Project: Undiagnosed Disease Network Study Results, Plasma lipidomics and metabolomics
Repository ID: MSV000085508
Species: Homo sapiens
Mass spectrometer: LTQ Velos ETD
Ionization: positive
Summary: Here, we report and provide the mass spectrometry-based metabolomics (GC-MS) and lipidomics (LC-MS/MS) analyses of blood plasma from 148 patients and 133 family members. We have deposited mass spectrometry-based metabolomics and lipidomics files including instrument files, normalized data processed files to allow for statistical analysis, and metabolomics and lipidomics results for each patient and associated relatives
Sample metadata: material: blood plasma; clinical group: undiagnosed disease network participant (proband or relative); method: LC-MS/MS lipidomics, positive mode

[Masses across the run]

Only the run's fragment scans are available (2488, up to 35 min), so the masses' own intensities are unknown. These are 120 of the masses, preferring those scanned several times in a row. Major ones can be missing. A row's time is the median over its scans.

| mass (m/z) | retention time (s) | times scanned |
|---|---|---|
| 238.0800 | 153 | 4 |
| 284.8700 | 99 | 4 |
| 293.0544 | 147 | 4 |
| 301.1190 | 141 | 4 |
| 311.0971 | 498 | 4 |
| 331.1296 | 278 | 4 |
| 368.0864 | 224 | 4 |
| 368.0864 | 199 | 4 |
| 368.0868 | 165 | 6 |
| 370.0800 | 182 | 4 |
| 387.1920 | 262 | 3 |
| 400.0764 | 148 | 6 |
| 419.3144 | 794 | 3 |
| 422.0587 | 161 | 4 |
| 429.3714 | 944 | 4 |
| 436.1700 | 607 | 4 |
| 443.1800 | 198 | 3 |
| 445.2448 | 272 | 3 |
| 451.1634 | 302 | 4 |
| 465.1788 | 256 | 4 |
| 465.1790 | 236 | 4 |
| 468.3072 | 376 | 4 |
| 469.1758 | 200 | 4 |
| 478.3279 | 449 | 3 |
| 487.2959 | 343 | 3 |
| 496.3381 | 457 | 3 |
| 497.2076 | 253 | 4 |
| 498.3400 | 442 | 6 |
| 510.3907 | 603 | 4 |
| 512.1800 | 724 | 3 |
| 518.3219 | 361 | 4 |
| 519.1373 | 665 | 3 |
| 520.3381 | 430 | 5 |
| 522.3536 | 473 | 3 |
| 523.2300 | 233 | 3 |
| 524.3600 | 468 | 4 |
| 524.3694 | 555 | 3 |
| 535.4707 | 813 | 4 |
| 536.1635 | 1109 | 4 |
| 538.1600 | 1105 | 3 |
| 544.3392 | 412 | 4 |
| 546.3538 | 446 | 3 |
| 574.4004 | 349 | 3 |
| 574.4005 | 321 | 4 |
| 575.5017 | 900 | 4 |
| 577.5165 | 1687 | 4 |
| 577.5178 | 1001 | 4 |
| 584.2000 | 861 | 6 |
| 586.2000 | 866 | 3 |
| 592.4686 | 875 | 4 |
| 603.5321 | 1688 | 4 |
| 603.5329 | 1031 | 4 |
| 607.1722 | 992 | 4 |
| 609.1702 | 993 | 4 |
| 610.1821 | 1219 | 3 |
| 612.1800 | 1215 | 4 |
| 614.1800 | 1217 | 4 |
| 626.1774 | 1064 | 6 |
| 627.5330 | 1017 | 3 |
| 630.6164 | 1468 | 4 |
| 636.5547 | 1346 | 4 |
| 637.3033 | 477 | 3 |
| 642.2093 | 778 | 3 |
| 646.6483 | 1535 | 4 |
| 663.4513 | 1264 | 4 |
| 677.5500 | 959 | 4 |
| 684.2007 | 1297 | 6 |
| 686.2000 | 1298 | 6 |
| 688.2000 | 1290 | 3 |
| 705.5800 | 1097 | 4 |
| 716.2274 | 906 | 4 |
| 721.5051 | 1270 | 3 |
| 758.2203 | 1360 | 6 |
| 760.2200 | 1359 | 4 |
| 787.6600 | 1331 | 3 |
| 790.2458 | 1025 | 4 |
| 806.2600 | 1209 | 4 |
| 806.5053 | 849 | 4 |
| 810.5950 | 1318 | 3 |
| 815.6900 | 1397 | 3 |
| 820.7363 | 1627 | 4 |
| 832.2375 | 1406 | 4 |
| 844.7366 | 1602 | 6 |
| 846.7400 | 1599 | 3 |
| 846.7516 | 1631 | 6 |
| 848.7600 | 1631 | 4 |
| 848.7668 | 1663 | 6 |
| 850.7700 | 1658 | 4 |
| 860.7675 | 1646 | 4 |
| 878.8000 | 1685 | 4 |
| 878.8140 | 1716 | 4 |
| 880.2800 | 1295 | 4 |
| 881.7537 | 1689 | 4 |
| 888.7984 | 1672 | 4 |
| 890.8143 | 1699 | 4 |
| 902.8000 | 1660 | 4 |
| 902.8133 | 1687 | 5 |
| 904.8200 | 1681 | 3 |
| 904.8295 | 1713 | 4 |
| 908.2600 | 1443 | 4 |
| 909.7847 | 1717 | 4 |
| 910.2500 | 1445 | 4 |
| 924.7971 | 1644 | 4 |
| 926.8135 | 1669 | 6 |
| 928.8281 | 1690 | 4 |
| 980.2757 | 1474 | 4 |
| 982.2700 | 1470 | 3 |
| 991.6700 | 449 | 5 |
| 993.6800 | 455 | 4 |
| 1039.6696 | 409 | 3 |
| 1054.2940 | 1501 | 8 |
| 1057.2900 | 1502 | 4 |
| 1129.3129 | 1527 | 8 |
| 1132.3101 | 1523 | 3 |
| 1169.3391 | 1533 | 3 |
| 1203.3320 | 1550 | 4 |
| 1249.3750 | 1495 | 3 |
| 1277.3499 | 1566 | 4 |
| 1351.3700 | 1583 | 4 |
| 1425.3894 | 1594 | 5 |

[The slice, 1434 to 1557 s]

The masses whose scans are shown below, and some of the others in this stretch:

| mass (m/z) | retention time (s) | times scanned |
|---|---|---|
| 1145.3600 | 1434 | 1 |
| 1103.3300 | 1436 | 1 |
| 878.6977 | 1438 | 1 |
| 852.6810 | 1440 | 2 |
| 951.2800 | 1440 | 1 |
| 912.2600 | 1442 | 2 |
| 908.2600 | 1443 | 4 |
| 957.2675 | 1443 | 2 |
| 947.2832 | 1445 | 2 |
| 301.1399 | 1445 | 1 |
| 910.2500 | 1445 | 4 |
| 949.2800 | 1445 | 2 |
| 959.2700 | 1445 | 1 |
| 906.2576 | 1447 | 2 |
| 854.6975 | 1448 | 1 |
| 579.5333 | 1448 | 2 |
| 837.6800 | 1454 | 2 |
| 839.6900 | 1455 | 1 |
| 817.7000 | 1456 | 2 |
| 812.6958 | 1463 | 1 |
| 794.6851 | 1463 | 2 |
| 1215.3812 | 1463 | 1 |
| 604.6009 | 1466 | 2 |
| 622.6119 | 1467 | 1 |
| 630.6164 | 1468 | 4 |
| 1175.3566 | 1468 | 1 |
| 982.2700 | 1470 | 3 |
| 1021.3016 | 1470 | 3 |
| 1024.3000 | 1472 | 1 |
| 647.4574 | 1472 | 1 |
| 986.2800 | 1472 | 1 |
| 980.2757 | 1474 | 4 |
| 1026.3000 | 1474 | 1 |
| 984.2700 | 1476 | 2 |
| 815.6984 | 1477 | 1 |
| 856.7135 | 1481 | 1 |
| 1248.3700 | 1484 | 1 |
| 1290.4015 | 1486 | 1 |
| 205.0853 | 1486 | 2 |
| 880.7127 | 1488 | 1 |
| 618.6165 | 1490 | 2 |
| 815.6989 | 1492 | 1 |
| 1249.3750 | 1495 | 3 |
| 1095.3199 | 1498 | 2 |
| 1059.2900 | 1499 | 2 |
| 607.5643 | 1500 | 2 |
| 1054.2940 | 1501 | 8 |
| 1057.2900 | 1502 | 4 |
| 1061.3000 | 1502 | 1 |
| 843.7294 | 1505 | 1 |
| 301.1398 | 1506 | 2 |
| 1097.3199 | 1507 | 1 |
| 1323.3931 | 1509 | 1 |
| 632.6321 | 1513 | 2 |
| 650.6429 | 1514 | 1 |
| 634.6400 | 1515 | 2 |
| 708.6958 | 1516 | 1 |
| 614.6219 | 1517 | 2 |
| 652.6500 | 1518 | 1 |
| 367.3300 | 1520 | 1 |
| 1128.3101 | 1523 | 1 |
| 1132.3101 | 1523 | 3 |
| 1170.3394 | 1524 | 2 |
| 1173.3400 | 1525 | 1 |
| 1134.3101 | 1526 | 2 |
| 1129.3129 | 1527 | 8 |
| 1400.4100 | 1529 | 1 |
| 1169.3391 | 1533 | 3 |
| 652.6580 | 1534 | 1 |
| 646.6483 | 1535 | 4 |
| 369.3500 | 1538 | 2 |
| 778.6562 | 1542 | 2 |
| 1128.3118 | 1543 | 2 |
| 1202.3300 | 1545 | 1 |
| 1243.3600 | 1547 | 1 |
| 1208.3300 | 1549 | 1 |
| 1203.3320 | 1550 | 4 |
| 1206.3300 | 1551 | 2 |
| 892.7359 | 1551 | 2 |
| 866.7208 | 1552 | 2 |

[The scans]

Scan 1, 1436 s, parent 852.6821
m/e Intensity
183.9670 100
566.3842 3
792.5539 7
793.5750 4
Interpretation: Best ion formula, uncertain: C50H95NO7P+. A better scan would help confirm this. Much of the strong signal is not assigned to this ion.

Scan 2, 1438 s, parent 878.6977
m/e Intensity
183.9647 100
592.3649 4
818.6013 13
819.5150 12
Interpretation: Likely the lipid PC O-44:5 (C52H96NO7P, [M+H]+). A better scan would help confirm this.

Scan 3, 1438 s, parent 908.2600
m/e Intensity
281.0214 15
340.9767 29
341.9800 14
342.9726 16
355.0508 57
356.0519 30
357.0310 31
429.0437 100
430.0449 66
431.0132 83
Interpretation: Likely siloxane background ion. A better scan would help confirm this.

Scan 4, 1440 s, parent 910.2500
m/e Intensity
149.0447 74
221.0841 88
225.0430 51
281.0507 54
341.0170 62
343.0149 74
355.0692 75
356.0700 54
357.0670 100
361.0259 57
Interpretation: Fragments with one fitting formula: 149.0447 C5H9O5+.

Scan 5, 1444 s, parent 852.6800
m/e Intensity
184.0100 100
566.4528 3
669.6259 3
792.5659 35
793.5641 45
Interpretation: Best ion formula, uncertain: C50H95NO7P+. A better scan would help confirm this. Much of the strong signal is not assigned to this ion.

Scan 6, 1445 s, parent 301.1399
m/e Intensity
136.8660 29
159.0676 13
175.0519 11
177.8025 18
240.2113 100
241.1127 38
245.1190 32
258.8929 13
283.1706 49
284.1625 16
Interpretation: The ion is C16H22NaO4+. This ion alone may not settle the call.

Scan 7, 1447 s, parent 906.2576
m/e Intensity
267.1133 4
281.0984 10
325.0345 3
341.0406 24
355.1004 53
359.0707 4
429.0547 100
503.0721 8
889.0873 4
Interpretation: Likely siloxane background ion. A better scan would help confirm this.

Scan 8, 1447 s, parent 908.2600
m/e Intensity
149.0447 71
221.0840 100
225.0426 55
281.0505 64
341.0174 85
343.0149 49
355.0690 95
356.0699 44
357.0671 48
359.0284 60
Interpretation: Fragments with one fitting formula: 149.0447 C5H9O5+.

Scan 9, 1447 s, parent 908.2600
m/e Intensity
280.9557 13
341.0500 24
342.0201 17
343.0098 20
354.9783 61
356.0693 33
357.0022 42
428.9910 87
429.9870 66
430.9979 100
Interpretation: Likely siloxane background ion. A better scan would help confirm this.

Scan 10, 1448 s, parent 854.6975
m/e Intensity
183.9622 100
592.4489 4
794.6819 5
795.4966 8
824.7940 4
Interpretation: Best ion formula, uncertain: C50H97NO7P+. A better scan would help confirm this.

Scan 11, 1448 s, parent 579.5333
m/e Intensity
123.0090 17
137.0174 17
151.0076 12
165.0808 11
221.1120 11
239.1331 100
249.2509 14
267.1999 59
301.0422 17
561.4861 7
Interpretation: The ion is C37H71O4+. A better scan would help confirm this.

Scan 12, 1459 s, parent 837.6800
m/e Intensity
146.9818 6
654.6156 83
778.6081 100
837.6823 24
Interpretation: Precursor loses C3H9N to 778.6081. Likely the lipid SM 42:1;O2 (C47H95N2O6P, [M+Na]+).

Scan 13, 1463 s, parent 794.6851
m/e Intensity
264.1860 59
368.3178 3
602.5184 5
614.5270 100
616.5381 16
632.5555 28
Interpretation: The ion is C48H92NO7+. A better scan would help confirm this.

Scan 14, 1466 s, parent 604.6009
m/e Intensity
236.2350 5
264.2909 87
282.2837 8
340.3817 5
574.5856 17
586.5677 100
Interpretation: Best ion formula, uncertain: C40H78NO2+. A better scan would help confirm this.

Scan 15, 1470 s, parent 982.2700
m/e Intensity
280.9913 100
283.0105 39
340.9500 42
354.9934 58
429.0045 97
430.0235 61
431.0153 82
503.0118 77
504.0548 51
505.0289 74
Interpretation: Likely siloxane background ion. A better scan would help confirm this.

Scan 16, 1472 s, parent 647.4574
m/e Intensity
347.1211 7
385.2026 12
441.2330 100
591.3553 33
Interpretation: Best ion formula, uncertain: C42H64O3P+. A better scan would help confirm this.

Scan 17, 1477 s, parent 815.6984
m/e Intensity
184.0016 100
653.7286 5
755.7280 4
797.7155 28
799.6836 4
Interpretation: The ion is C47H96N2O6P+. A better scan would help confirm this.

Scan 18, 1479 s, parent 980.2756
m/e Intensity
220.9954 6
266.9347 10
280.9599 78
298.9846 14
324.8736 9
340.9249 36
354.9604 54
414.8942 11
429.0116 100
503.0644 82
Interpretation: Likely siloxane background ion. A better scan would help confirm this.

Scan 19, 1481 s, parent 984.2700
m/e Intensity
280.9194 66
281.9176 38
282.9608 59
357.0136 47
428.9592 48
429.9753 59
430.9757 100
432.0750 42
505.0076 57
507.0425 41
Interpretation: Likely siloxane background ion. A better scan would help confirm this.

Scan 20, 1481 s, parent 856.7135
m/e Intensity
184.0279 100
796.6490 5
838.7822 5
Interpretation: Best ion formula, uncertain: C50H99NO7P+. A better scan would help confirm this.

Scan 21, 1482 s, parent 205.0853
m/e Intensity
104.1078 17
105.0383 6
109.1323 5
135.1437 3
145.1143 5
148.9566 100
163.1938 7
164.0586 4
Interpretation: Best ion formula, uncertain: C12H13O3+. A better scan would help confirm this. Much of the strong signal is not assigned to this ion.

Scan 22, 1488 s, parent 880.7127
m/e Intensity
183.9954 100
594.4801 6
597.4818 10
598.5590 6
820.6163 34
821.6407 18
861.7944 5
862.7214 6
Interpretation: Precursor loses C3H9N to 821.6407. Best ion formula, uncertain: C52H99NO7P+. A better scan would help confirm this.

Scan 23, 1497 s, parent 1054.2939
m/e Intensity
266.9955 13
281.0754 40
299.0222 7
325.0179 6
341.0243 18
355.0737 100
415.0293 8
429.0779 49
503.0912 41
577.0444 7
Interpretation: Likely siloxane background ion. A better scan would help confirm this.

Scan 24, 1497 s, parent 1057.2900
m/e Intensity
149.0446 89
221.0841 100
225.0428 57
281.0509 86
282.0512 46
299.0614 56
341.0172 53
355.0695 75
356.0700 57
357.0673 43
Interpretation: Fragments with one fitting formula: 149.0446 C5H9O5+.

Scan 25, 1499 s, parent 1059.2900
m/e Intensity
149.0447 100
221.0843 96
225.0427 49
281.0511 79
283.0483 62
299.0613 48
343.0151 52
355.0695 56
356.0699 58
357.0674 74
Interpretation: Fragments with one fitting formula: 149.0447 C5H9O5+.

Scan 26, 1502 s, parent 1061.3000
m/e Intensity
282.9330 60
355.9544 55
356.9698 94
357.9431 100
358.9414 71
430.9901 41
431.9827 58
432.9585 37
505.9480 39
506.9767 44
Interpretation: Likely siloxane background ion. A better scan would help confirm this.

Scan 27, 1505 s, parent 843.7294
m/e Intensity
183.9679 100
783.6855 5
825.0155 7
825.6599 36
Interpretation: Best ion formula, uncertain: C49H100N2O6P+. A better scan would help confirm this.

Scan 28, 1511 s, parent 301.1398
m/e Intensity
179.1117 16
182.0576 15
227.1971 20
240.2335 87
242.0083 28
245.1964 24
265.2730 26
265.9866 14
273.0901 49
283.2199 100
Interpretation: The ion is C16H22NaO4+. This ion alone may not settle the call.

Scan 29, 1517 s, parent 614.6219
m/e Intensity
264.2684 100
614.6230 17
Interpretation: A weak lead: Cer 42:1;O2, C42H83NO3, [M+H-2H2O]+.

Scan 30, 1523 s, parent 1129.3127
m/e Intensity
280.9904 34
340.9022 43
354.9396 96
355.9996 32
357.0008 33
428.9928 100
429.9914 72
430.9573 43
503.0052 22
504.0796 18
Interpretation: Likely siloxane background ion. A better scan would help confirm this.

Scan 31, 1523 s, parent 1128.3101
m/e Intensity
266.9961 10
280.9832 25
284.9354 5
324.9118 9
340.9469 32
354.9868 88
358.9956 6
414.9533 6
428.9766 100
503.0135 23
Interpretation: Likely siloxane background ion. A better scan would help confirm this.

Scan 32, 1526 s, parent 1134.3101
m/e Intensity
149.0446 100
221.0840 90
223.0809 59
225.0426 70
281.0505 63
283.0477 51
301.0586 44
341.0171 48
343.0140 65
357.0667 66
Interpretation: Fragments with one fitting formula: 149.0446 C5H9O5+.

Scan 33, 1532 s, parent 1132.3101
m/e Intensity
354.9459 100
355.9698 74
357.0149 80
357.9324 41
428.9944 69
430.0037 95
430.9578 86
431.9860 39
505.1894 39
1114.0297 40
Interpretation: Likely siloxane background ion. A better scan would help confirm this.

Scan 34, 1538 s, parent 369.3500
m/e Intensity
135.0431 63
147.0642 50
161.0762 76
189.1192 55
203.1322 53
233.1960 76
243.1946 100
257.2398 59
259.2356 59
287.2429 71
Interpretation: The ion is C27H45+. A better scan would help confirm this. Much of the strong signal is not assigned to this ion.

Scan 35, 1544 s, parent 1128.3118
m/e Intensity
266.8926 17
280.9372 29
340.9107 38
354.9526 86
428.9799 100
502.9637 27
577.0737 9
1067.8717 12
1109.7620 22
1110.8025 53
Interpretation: Likely siloxane background ion. A better scan would help confirm this.

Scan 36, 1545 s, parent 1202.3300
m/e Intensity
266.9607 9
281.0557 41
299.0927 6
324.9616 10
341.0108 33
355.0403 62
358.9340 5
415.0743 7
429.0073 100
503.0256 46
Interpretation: Likely siloxane background ion. A better scan would help confirm this.

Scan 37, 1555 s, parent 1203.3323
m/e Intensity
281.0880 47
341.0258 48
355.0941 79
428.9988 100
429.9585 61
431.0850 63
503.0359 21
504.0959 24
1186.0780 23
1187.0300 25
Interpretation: Likely siloxane background ion. A better scan would help confirm this.

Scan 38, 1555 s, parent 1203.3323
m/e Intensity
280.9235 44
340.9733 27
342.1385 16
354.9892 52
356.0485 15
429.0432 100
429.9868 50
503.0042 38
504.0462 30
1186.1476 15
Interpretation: Likely siloxane background ion. A better scan would help confirm this.

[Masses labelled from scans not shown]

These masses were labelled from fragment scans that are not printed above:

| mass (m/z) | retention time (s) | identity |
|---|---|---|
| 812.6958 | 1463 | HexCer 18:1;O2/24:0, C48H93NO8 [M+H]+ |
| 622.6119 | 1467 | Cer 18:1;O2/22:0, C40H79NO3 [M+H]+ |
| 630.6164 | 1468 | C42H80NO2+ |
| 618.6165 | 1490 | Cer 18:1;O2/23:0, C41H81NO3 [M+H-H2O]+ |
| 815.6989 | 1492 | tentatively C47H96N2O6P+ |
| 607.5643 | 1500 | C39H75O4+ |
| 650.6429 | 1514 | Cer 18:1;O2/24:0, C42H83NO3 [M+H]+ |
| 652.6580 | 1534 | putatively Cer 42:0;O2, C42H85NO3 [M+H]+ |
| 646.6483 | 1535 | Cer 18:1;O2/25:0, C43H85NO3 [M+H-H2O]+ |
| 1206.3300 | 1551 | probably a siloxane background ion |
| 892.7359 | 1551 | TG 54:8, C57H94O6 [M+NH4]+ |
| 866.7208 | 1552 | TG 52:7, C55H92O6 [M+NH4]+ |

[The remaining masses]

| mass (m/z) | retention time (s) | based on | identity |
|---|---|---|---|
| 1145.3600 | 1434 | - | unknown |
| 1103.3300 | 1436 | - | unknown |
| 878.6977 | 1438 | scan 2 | likely PC O-44:5, C52H96NO7P [M+H]+ |
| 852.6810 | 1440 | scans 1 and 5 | tentatively C50H95NO7P+ (the spectrum may be mixed) |
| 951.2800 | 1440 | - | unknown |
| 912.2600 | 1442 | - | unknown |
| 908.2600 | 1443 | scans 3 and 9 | probably a siloxane background ion |
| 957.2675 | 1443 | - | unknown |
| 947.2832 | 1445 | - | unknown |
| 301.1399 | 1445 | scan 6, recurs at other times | probably C16H22NaO4+ (perhaps background, or a peak's tail) |
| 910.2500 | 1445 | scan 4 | unknown |
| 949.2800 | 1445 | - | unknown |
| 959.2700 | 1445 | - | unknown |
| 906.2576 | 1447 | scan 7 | probably a siloxane background ion |
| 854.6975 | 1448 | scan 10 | tentatively C50H97NO7P+ |
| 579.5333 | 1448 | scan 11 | probably C37H71O4+ |
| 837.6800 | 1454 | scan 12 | likely SM 42:1;O2, C47H95N2O6P [M+Na]+ |
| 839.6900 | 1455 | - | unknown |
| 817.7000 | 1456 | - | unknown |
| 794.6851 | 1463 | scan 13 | probably C48H92NO7+ |
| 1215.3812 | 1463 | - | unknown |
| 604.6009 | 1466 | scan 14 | tentatively C40H78NO2+ |
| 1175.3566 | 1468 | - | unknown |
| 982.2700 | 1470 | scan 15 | probably a siloxane background ion |
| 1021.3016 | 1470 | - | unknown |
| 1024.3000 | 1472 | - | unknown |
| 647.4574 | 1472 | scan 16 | tentatively C42H64O3P+ |
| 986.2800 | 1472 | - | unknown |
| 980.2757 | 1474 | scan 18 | probably a siloxane background ion |
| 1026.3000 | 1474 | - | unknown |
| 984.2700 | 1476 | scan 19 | probably a siloxane background ion |
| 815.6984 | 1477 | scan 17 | probably C47H96N2O6P+ |
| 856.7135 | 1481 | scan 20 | tentatively C50H99NO7P+ |
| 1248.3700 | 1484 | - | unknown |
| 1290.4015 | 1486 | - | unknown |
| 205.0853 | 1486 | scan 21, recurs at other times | tentatively C12H13O3+ (the spectrum may be mixed) (perhaps background, or a peak's tail) |
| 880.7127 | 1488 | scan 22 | tentatively C52H99NO7P+ |
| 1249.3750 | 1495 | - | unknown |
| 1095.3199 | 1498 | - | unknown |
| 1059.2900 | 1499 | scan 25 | unknown |
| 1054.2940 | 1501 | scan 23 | probably a siloxane background ion |
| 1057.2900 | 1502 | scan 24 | unknown |
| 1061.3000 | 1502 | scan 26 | probably a siloxane background ion |
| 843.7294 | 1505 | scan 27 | tentatively C49H100N2O6P+ |
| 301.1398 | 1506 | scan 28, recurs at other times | probably C16H22NaO4+ (perhaps background, or a peak's tail) |
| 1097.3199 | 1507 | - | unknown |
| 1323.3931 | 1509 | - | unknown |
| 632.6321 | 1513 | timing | probably [M+H-H2O]+ of the molecule that gives 650.6429 (Cer 18:1;O2/24:0) |
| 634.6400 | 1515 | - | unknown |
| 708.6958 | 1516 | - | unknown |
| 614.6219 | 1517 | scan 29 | tentatively Cer 42:1;O2, C42H83NO3 [M+H-2H2O]+ |
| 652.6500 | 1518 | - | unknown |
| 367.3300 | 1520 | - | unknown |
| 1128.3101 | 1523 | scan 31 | probably a siloxane background ion |
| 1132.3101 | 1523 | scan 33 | probably a siloxane background ion |
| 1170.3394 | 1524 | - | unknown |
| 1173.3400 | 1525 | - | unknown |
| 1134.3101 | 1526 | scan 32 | unknown |
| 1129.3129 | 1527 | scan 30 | probably a siloxane background ion |
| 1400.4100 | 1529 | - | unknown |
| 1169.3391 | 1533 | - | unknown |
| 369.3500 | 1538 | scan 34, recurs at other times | probably C27H45+ (the spectrum may be mixed) (perhaps background, or a peak's tail) |
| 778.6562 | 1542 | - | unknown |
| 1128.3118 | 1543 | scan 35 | probably a siloxane background ion |
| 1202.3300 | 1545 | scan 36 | probably a siloxane background ion |
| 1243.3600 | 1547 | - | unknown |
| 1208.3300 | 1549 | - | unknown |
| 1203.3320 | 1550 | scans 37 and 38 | probably a siloxane background ion |

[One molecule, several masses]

- At 1514 s, 2 masses probably come from one molecule, Cer 18:1;O2/24:0 (C42H83NO3): 650.6429 [M+H]+ and 632.6321 [M+H-H2O]+.